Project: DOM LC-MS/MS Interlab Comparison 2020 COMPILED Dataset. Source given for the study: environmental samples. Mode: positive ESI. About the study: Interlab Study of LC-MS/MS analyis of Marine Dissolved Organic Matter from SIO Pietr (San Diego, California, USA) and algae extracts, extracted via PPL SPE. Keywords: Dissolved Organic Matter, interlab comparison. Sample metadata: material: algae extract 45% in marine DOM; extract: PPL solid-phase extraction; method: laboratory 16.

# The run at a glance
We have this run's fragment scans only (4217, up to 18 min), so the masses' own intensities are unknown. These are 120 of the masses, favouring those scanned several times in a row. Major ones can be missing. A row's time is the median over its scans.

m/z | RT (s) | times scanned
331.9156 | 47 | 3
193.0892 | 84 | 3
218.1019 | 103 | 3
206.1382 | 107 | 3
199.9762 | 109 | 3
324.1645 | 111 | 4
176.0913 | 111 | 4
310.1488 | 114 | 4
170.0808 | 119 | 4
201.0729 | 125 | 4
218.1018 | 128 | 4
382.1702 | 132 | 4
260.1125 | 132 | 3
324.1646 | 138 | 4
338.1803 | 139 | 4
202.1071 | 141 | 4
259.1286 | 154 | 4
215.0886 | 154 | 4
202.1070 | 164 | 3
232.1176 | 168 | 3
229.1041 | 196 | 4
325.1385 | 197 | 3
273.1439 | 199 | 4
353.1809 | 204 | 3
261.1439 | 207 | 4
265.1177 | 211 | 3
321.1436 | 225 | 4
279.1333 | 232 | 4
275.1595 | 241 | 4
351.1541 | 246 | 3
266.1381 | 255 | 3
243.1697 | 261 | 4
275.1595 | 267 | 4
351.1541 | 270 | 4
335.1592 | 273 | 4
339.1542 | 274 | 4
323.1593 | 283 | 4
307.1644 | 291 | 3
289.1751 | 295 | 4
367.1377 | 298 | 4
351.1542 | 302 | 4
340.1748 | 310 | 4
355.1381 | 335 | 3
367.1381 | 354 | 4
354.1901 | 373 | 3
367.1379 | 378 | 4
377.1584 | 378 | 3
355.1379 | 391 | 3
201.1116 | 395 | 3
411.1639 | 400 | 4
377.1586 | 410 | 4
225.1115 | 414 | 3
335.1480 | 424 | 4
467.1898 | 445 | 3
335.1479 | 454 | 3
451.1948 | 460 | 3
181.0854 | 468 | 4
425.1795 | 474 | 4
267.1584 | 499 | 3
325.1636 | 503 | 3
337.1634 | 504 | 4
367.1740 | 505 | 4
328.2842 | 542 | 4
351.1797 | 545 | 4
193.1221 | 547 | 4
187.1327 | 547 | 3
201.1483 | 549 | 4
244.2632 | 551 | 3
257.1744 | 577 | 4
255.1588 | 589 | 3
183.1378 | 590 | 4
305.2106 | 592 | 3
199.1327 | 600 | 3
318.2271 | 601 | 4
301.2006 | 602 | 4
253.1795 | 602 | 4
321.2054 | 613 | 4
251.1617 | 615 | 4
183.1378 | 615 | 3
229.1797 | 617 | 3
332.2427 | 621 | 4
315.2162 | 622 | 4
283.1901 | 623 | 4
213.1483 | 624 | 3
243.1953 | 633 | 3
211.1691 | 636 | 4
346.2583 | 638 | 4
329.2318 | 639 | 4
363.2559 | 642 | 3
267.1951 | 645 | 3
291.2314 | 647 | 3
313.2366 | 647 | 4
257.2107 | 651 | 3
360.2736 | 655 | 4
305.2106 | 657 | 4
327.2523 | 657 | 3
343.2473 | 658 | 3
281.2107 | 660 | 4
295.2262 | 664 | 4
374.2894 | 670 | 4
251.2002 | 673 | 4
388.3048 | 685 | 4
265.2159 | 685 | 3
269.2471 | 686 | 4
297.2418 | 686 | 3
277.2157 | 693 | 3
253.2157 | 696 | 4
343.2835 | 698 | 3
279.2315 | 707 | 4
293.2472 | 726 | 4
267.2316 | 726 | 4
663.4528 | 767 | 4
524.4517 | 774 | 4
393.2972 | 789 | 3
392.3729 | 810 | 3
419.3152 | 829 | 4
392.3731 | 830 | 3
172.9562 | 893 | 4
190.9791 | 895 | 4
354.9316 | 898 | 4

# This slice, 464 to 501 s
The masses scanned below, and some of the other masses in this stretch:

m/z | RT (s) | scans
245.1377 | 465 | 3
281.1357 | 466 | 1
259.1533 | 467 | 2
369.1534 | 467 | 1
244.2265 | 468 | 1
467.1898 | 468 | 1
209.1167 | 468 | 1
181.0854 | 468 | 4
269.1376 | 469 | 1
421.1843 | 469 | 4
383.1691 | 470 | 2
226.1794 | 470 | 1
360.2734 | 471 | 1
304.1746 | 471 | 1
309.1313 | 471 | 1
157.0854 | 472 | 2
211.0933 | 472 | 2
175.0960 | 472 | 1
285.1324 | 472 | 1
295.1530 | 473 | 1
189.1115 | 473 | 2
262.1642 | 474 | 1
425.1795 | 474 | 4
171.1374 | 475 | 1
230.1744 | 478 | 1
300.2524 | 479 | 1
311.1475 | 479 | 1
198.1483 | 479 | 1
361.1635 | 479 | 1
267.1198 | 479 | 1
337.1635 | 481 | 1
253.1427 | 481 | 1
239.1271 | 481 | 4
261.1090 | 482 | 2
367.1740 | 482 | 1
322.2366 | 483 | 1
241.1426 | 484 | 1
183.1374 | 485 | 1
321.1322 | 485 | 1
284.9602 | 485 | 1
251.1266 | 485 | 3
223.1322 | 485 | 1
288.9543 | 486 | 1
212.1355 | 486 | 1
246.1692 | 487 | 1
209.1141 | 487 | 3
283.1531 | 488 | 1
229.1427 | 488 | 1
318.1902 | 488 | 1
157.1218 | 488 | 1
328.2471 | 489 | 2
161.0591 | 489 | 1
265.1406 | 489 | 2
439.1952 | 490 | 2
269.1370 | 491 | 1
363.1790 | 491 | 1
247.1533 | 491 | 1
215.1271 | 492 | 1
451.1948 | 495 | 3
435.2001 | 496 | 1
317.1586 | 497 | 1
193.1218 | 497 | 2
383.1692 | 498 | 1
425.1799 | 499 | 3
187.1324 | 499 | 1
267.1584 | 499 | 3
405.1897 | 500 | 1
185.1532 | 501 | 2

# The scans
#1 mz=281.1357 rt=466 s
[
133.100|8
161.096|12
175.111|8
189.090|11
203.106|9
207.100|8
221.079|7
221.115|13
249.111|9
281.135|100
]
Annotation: Ion formula C13H22NaO5+; adduct and structure open. Another ion of the same compound would help confirm this.
Peak formulas, by exact mass: 133.100 C10H13+; 161.096 C11H13O+; 175.111 C12H15O+; 189.090 C12H13O2+; 203.106 C13H15O2+; 207.100 C12H15O3+; 221.115 C11H18NaO3+ (loss of C2H4O2); 281.135 precursor

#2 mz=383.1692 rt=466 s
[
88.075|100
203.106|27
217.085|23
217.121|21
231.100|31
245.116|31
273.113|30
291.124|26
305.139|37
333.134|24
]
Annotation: Likely formula C19H26O8 ([M+H]+, ion C19H27O8+).

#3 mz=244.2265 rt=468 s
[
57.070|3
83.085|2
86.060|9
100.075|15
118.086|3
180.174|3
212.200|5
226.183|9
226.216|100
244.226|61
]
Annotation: Likely formula C14H29NO2 ([M+H]+, ion C14H30NO2+).
Peak formulas, by exact mass: 86.060 C4H8NO+; 100.075 C5H10NO+; 212.200 C13H26NO+ (loss of CH4O); 226.216 C14H28NO+ (loss of H2O); 244.226 precursor

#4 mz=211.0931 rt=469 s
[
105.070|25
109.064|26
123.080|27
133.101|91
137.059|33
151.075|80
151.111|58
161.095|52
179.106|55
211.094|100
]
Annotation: Likely formula C9H16O4 ([M+Na]+, ion C9H16NaO4+).
Peak formulas, by exact mass: 105.070 C8H9+; 109.064 C7H9O+; 123.080 C8H11O+; 137.059 C8H9O2+; 151.075 C9H11O2+; 211.094 precursor

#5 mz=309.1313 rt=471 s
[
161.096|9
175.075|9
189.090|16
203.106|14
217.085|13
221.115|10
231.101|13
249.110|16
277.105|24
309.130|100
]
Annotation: Mass differences fit CH4O to 277.105, C2H4O2 to 249.110.

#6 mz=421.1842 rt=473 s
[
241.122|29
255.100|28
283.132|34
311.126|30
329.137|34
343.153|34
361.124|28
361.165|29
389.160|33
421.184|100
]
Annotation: Likely formula C22H28O8 ([M+H]+, ion C22H29O8+).
Peak formulas, by exact mass: 241.122 C16H17O2+; 255.100 C16H15O3+; 283.132 C18H19O3+; 311.126 C19H19O4+; 329.137 C19H21O5+ (loss of C3H8O3); 343.153 C20H23O5+ (loss of C2H6O3); 389.160 C21H25O7+ (loss of CH4O); 421.184 precursor

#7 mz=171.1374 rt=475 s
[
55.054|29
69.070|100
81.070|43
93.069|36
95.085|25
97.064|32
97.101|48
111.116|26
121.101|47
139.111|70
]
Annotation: A weak lead: FA 9:1 methyl ester, C10H18O2, [M+H]+.
Peak formulas, by exact mass: 55.054 C4H7+; 69.070 C5H9+; 81.070 C6H9+ (loss of C4H10O2); 93.069 C7H9+; 95.085 C7H11+ (loss of C3H8O2); 97.064 C6H9O+ (loss of C4H10O); 97.101 C7H13+ (loss of C3H6O2); 111.116 C8H15+ (loss of C2H4O2); 121.101 C9H13+; 139.111 C9H15O+ (loss of CH4O)

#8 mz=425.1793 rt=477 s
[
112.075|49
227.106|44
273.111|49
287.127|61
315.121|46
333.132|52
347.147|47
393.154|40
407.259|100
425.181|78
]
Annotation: Likely formula C21H28O9 ([M+H]+, ion C21H29O9+).
Peak formulas, by exact mass: 227.106 C15H15O2+; 273.111 C16H17O4+; 287.127 C17H19O4+; 315.121 C18H19O5+; 333.132 C18H21O6+ (loss of C3H8O3); 347.147 C19H23O6+ (loss of C2H6O3); 393.154 C20H25O8+ (loss of CH4O); 425.181 precursor

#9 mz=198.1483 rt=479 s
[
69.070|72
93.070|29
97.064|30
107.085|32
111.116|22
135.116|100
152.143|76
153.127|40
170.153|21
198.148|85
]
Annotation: Ion formula C11H20NO2+; adduct and structure open.
Peak formulas, by exact mass: 69.070 C5H9+; 93.070 C7H9+; 97.064 C6H9O+; 107.085 C8H11+ (loss of C3H9NO2); 111.116 C8H15+ (loss of C3H5NO2); 135.116 C10H15+ (loss of CH5NO2); 152.143 C10H18N+ (loss of CH2O2); 153.127 C10H17O+ (loss of CH3NO); 170.153 C10H20NO+ (loss of CO); 198.148 precursor

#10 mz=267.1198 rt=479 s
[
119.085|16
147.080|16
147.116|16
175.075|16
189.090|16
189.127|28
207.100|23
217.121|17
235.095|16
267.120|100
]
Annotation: Ion formula probably C12H20NaO5+.
Peak formulas, by exact mass: 119.085 C9H11+; 147.080 C10H11O+; 147.116 C11H15+; 175.075 C11H11O2+; 189.090 C12H13O2+; 207.100 C12H15O3+; 267.120 precursor

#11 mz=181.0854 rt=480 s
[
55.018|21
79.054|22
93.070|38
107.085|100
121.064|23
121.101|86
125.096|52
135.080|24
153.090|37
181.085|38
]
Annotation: Ion formula C10H13O3+; adduct and structure open.
Peak formulas, by exact mass: 55.018 C3H3O+; 79.054 C6H7+; 93.070 C7H9+ (loss of C3H4O3); 107.085 C8H11+ (loss of C2H2O3); 121.064 C8H9O+ (loss of C2H4O2); 125.096 C8H13O+ (loss of C2O2); 135.080 C9H11O+ (loss of CH2O2); 153.090 C9H13O2+ (loss of CO); 181.085 precursor

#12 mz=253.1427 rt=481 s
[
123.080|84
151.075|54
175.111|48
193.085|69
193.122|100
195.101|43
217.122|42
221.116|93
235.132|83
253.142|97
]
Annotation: Likely formula C14H20O4 ([M+H]+, ion C14H21O4+).
Peak formulas, by exact mass: 123.080 C8H11O+; 151.075 C9H11O2+; 175.111 C12H15O+ (loss of C2H6O3); 193.085 C11H13O3+ (loss of C3H8O); 193.122 C12H17O2+ (loss of C2H4O2); 195.101 C11H15O3+ (loss of C3H6O); 217.122 C14H17O2+ (loss of 2 H2O); 221.116 C13H17O3+ (loss of CH4O); 235.132 C14H19O3+ (loss of H2O); 253.142 precursor

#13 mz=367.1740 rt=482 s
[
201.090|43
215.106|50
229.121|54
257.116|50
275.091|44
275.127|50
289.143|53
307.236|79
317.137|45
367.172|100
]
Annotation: Likely formula C19H26O7 ([M+H]+, ion C19H27O7+).
Peak formulas, by exact mass: 201.090 C13H13O2+; 215.106 C14H15O2+; 229.121 C15H17O2+; 257.116 C16H17O3+; 275.127 C16H19O4+ (loss of C3H8O3); 289.143 C17H21O4+ (loss of C2H6O3); 317.137 C18H21O5+; 367.172 precursor

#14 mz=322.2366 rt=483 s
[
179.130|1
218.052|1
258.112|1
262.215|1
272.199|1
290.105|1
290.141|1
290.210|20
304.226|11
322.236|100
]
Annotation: Likely formula C19H31NO3 ([M+H]+, ion C19H32NO3+).
Peak formulas, by exact mass: 262.215 C17H28NO+ (loss of C2H4O2); 272.199 C18H26NO+; 290.210 C18H28NO2+ (loss of CH4O); 304.226 C19H30NO2+ (loss of H2O); 322.236 precursor

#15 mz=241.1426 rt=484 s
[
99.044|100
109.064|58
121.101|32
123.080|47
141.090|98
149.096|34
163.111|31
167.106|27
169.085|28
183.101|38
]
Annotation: Ion formula C13H21O4+; adduct and structure open. A better scan would help confirm this.
Peak formulas, by exact mass: 99.044 C5H7O2+; 109.064 C7H9O+; 121.101 C9H13+; 123.080 C8H11O+; 141.090 C8H13O2+; 149.096 C10H13O+ (loss of C3H8O3); 163.111 C11H15O+ (loss of C2H6O3); 167.106 C10H15O2+ (loss of C3H6O2); 169.085 C9H13O3+ (loss of C4H8O); 183.101 C10H15O3+ (loss of C3H6O)

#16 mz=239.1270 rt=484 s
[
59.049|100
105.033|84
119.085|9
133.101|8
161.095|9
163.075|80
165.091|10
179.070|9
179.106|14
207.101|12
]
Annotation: Likely formula C13H18O4 ([M+H]+, ion C13H19O4+). Likely class: Benzene and substituted derivatives.
Peak formulas, by exact mass: 59.049 C3H7O+; 105.033 C7H5O+; 119.085 C9H11+; 133.101 C10H13+; 161.095 C11H13O+ (loss of C2H6O3); 163.075 C10H11O2+ (loss of C3H8O2); 165.091 C10H13O2+ (loss of C3H6O2); 179.070 C10H11O3+ (loss of C3H8O); 179.106 C11H15O2+ (loss of C2H4O2); 207.101 C12H15O3+ (loss of CH4O)

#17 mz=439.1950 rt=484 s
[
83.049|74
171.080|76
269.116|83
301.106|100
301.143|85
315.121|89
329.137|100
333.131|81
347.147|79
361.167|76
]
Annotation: Likely formula C22H30O9 ([M+H]+, ion C22H31O9+).
Peak formulas, by exact mass: 83.049 C5H7O+; 171.080 C12H11O+; 301.143 C18H21O4+; 329.137 C19H21O5+

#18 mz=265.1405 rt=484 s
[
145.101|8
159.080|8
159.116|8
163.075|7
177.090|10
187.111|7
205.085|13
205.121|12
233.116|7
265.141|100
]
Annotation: Not annotated.

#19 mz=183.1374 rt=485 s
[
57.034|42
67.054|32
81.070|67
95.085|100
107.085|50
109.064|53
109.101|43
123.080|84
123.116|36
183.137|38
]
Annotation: Likely formula C11H18O2 ([M+H]+, ion C11H19O2+).
Peak formulas, by exact mass: 57.034 C3H5O+; 67.054 C5H7+; 81.070 C6H9+; 95.085 C7H11+ (loss of C4H8O2); 107.085 C8H11+ (loss of C3H8O2); 109.064 C7H9O+ (loss of C4H10O); 109.101 C8H13+ (loss of C3H6O2); 123.080 C8H11O+ (loss of C3H8O); 123.116 C9H15+ (loss of C2H4O2); 183.137 precursor

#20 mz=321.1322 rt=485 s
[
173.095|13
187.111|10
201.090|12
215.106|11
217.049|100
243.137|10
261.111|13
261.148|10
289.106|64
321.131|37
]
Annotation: Likely formula C17H20O6 ([M+H]+, ion C17H21O6+).
Peak formulas, by exact mass: 173.095 C12H13O+; 187.111 C13H15O+; 201.090 C13H13O2+; 215.106 C14H15O2+; 217.049 C12H9O4+; 243.137 C16H19O2+ (loss of CH2O4); 261.111 C15H17O4+ (loss of C2H4O2); 289.106 C16H17O5+ (loss of CH4O); 321.131 precursor

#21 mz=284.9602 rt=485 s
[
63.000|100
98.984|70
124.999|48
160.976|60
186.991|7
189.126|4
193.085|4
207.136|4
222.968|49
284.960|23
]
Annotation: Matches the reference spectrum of Tris(2-chloroethyl) phosphate. Formula C6H12Cl3O4P, ion [M+H]+, structure O=P(OCCCl)(OCCCl)OCCCl. Regioisomers cannot be ruled out by MS2. (Organic acids and derivatives > Organic phosphoric acids and derivatives)

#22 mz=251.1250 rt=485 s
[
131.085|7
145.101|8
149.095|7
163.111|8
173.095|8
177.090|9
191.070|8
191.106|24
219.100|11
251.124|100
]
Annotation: Likely formula C12H20O4 ([M+Na]+, ion C12H20NaO4+). A better scan would help confirm this.
Peak formulas, by exact mass: 131.085 C10H11+; 145.101 C11H13+; 149.095 C10H13O+; 163.111 C11H15O+; 173.095 C12H13O+; 177.090 C11H13O2+; 191.106 C12H15O2+; 251.124 precursor

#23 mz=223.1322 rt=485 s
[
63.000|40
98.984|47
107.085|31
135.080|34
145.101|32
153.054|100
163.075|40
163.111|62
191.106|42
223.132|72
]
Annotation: Ion formula C13H19O3+; adduct and structure open. May be an in-source fragment.
Peak formulas, by exact mass: 107.085 C8H11+; 135.080 C9H11O+ (loss of C4H8O2); 145.101 C11H13+ (loss of C2H6O3); 153.054 C8H9O3+ (loss of C5H10); 163.075 C10H11O2+ (loss of C3H8O); 163.111 C11H15O+ (loss of C2H4O2); 191.106 C12H15O2+ (loss of CH4O); 223.132 precursor

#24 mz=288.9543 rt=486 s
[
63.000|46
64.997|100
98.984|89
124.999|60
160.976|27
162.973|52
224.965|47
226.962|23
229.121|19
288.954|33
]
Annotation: Not annotated.

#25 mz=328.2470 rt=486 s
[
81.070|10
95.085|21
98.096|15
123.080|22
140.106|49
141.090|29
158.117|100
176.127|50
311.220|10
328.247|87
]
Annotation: C18H33NO4, [M+H]+: C1(C)CCCCCCCC(=O)NC(CC(C)C)C(O)CC(=O)O1 or an isomer (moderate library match).
Peak formulas, by exact mass: 123.080 C8H11O+; 140.106 C8H14NO+; 158.117 C8H16NO2+; 176.127 C8H18NO3+; 328.247 precursor

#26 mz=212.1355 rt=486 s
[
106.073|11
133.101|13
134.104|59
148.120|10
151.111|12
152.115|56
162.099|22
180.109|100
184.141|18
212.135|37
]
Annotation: Ion formula C12H19O3+; adduct and structure open. What was isolated is the M+1 isotope of that ion.

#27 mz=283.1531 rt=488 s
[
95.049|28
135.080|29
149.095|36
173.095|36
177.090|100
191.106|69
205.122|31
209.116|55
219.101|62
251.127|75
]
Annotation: Likely formula C15H22O5 ([M+H]+, ion C15H23O5+).
Peak formulas, by exact mass: 95.049 C6H7O+; 135.080 C9H11O+; 149.095 C10H13O+; 173.095 C12H13O+; 177.090 C11H13O2+; 191.106 C12H15O2+ (loss of C3H8O3); 205.122 C13H17O2+ (loss of C2H6O3); 209.116 C12H17O3+ (loss of C3H6O2); 219.101 C13H15O3+; 251.127 C14H19O4+ (loss of CH4O)

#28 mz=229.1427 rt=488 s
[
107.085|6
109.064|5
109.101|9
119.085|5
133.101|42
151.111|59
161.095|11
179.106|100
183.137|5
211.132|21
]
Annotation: Ion formula C12H21O4+; adduct and structure open.
Peak formulas, by exact mass: 107.085 C8H11+; 109.064 C7H9O+; 109.101 C8H13+; 119.085 C9H11+; 133.101 C10H13+; 151.111 C10H15O+ (loss of C2H6O3); 161.095 C11H13O+; 179.106 C11H15O2+; 183.137 C11H19O2+ (loss of CH2O2); 211.132 C12H19O3+ (loss of H2O)

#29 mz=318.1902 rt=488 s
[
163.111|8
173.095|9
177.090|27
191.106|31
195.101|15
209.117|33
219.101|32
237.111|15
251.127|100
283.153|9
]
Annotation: Likely formula C15H24O6 ([M+NH4]+, ion C15H28NO6+).
Peak formulas, by exact mass: 163.111 C11H15O+; 173.095 C12H13O+; 191.106 C12H15O2+; 209.117 C12H17O3+; 219.101 C13H15O3+; 237.111 C13H17O4+; 251.127 C14H19O4+; 283.153 C15H23O5+ (loss of H2O + NH3)

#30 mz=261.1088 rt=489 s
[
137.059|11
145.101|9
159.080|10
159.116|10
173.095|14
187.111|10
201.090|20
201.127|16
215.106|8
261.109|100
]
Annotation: Ion formula probably C13H18NaO4+.
Peak formulas, by exact mass: 137.059 C8H9O2+; 145.101 C11H13+; 159.080 C11H11O+; 159.116 C12H15+; 173.095 C12H13O+; 187.111 C13H15O+; 201.090 C13H13O2+; 261.109 precursor

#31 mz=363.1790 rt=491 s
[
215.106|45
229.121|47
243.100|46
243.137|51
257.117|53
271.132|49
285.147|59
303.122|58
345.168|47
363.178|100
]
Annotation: Likely formula C20H26O6 ([M+H]+, ion C20H27O6+).
Peak formulas, by exact mass: 215.106 C14H15O2+; 229.121 C15H17O2+; 243.100 C15H15O3+; 243.137 C16H19O2+; 257.117 C16H17O3+; 271.132 C17H19O3+ (loss of C3H8O3); 285.147 C18H21O3+ (loss of C2H6O3); 303.122 C17H19O5+ (loss of C3H8O); 345.168 C20H25O5+ (loss of H2O); 363.178 precursor

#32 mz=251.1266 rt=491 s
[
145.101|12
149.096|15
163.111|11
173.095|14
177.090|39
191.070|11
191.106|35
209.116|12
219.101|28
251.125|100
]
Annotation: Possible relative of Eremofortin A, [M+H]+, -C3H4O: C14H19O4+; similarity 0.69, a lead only. Tentative formulas, best first: C14H19O4+, score 0.89. If right, neutral C14H18O4, [M+H]+. Assuming C14H19O4+: fragment formulas: 219.101 C13H15O3+, 209.116 C12H17O3+, 191.106 C12H15O2+, 191.070 C11H11O3+, 177.090 C11H13O2+, 173.095 C12H13O+, 163.111 C11H15O+, 149.096 C10H13O+, 145.101 C11H13+. Mass differences fit CH4O to 219.101, C2H2O to 209.116, C2H4O2 to 191.106.

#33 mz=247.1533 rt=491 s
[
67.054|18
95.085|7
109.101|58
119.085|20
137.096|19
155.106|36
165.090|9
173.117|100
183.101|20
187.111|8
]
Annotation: Tentatively dimethyl 2-hydroxydecanedioate, COC(=O)CCCCCCCC(O)C(=O)OC or a related isomer (C12H22O5, [M+H]+).
Peak formulas, by exact mass: 67.054 C5H7+; 95.085 C7H11+; 109.101 C8H13+; 119.085 C9H11+; 137.096 C9H13O+; 155.106 C9H15O2+ (loss of C3H8O3); 165.090 C10H13O2+; 173.117 C9H17O3+ (loss of C3H6O2); 183.101 C10H15O3+
Ranked candidates for C12H22O5 [M+H]+: dimethyl 2-hydroxydecanedioate, COC(=O)CCCCCCCC(O)C(=O)OC 24%; not listed 76%

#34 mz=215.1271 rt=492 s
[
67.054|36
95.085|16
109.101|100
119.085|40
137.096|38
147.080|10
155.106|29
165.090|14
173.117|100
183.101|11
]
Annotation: Ion formula C11H19O4+; adduct and structure open.
Peak formulas, by exact mass: 67.054 C5H7+; 95.085 C7H11+; 109.101 C8H13+; 119.085 C9H11+; 137.096 C9H13O+ (loss of C2H6O3); 147.080 C10H11O+; 155.106 C9H15O2+ (loss of C2H4O2); 165.090 C10H13O2+; 173.117 C9H17O3+ (loss of C2H2O); 183.101 C10H15O3+ (loss of CH4O)

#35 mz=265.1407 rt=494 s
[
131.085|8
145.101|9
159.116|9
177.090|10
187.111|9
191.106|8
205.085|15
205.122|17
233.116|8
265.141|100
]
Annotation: Not annotated.

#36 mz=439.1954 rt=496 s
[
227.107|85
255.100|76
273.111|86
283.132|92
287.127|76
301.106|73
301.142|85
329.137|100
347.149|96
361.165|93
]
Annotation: Likely formula C22H30O9 ([M+H]+, ion C22H31O9+).
Peak formulas, by exact mass: 227.107 C15H15O2+; 273.111 C16H17O4+; 287.127 C17H19O4+; 301.142 C18H21O4+; 329.137 C19H21O5+; 347.149 C19H23O6+ (loss of C3H8O3); 361.165 C20H25O6+ (loss of C2H6O3)

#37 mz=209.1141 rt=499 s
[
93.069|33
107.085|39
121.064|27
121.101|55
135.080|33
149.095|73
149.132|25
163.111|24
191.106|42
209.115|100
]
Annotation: Likely formula C10H18O3 ([M+Na]+, ion C10H18NaO3+).
Peak formulas, by exact mass: 93.069 C7H9+; 107.085 C8H11+; 121.064 C8H9O+; 121.101 C9H13+; 135.080 C9H11O+; 149.095 C10H13O+; 209.115 precursor

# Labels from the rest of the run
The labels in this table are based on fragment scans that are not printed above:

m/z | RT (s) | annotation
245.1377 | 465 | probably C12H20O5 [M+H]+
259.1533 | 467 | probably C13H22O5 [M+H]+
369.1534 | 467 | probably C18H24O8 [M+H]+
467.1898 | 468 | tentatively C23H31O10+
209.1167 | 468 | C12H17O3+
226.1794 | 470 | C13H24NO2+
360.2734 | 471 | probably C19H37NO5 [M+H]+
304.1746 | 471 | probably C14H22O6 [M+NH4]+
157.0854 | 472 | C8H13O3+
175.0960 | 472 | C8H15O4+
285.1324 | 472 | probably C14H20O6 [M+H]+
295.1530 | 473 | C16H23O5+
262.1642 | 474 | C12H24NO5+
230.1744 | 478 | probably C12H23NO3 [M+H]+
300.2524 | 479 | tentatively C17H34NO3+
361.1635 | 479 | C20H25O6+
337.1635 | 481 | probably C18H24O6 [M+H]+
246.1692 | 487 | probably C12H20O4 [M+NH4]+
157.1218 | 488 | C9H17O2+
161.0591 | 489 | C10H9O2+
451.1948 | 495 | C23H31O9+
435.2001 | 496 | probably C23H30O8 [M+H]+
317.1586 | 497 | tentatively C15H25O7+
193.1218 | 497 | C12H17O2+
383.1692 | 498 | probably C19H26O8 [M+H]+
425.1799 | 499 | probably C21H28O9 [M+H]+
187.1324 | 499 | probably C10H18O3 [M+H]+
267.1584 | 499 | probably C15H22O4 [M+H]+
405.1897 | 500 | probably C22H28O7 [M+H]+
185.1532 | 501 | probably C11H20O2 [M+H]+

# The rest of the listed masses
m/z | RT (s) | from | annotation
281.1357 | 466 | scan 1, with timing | probably [M+Na]+ of the molecule that gives 259.1533 (C13H22O5)
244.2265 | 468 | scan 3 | probably C14H29NO2 [M+H]+
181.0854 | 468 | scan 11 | C10H13O3+
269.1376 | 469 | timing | probably [M+H-H2O]+ of the molecule that gives 304.1746 (C14H22O6)
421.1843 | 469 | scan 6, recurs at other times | probably C22H28O8 [M+H]+ (perhaps background, or a peak's tail)
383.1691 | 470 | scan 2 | probably C19H26O8 [M+H]+
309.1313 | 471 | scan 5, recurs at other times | no label (perhaps background, or a peak's tail)
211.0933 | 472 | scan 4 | probably C9H16O4 [M+Na]+
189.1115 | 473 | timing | probably [M+H]+ of the molecule that gives 211.0933 (C9H16O4)
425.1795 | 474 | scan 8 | probably C21H28O9 [M+H]+
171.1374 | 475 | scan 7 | tentatively FA 9:1 methyl ester, C10H18O2 [M+H]+
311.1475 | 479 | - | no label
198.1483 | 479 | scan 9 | C11H20NO2+
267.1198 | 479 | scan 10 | tentatively C12H20NaO5+
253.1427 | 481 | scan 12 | probably C14H20O4 [M+H]+
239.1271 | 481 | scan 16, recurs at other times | probably C13H18O4 [M+H]+ (perhaps background, or a peak's tail)
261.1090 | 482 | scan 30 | tentatively C13H18NaO4+
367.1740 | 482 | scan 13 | probably C19H26O7 [M+H]+
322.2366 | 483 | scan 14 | probably C19H31NO3 [M+H]+
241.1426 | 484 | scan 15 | probably C13H21O4+
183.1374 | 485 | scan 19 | probably C11H18O2 [M+H]+
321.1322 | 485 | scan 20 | probably C17H20O6 [M+H]+
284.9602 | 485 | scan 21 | putatively Tris(2-chloroethyl) phosphate, C6H12Cl3O4P [M+H]+, usually a lab contaminant
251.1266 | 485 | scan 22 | probably C12H20O4 [M+Na]+
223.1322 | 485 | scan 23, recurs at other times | C13H19O3+ (perhaps background, or a peak's tail)
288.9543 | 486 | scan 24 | no label
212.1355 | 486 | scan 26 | perhaps an isotope peak of C12H19O3+
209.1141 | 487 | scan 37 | probably C10H18O3 [M+Na]+
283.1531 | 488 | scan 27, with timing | probably [M+H-H2O]+ of the molecule that gives 318.1902 (C15H24O6)
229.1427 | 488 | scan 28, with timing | probably [M+H]+ of the molecule that gives 246.1692 (C12H20O4)
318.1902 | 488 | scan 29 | probably C15H24O6 [M+NH4]+
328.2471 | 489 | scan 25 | tentatively CC(C)CC1NC(=O)CCCCCCCC(C)OC(=O)CC1O or an isomer, C18H33NO4 [M+H]+
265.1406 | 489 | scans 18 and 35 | no label
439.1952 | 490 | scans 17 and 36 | probably C22H30O9 [M+H]+
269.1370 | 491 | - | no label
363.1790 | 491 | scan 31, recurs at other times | probably C20H26O6 [M+H]+ (perhaps background, or a peak's tail)
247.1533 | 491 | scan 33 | tentatively dimethyl 2-hydroxydecanedioate or an isomer, C12H22O5 [M+H]+
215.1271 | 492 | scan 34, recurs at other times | C11H19O4+ (perhaps background, or a peak's tail)

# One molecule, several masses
- At 467 s, 2 masses probably come from one molecule, C13H22O5: 259.1533 [M+H]+ and 281.1357 [M+Na]+.
- At 471 s, 2 masses probably come from one molecule, C14H22O6: 304.1746 [M+NH4]+ and 269.1376 [M+H-H2O]+.
- At 472 s, 2 masses probably come from one molecule, C9H16O4: 211.0933 [M+Na]+ and 189.1115 [M+H]+.
- At 487 s, 2 masses probably come from one molecule, C12H20O4: 246.1692 [M+NH4]+ and 229.1427 [M+H]+.
- At 488 s, 2 masses probably come from one molecule, C15H24O6: 318.1902 [M+NH4]+ and 283.1531 [M+H-H2O]+.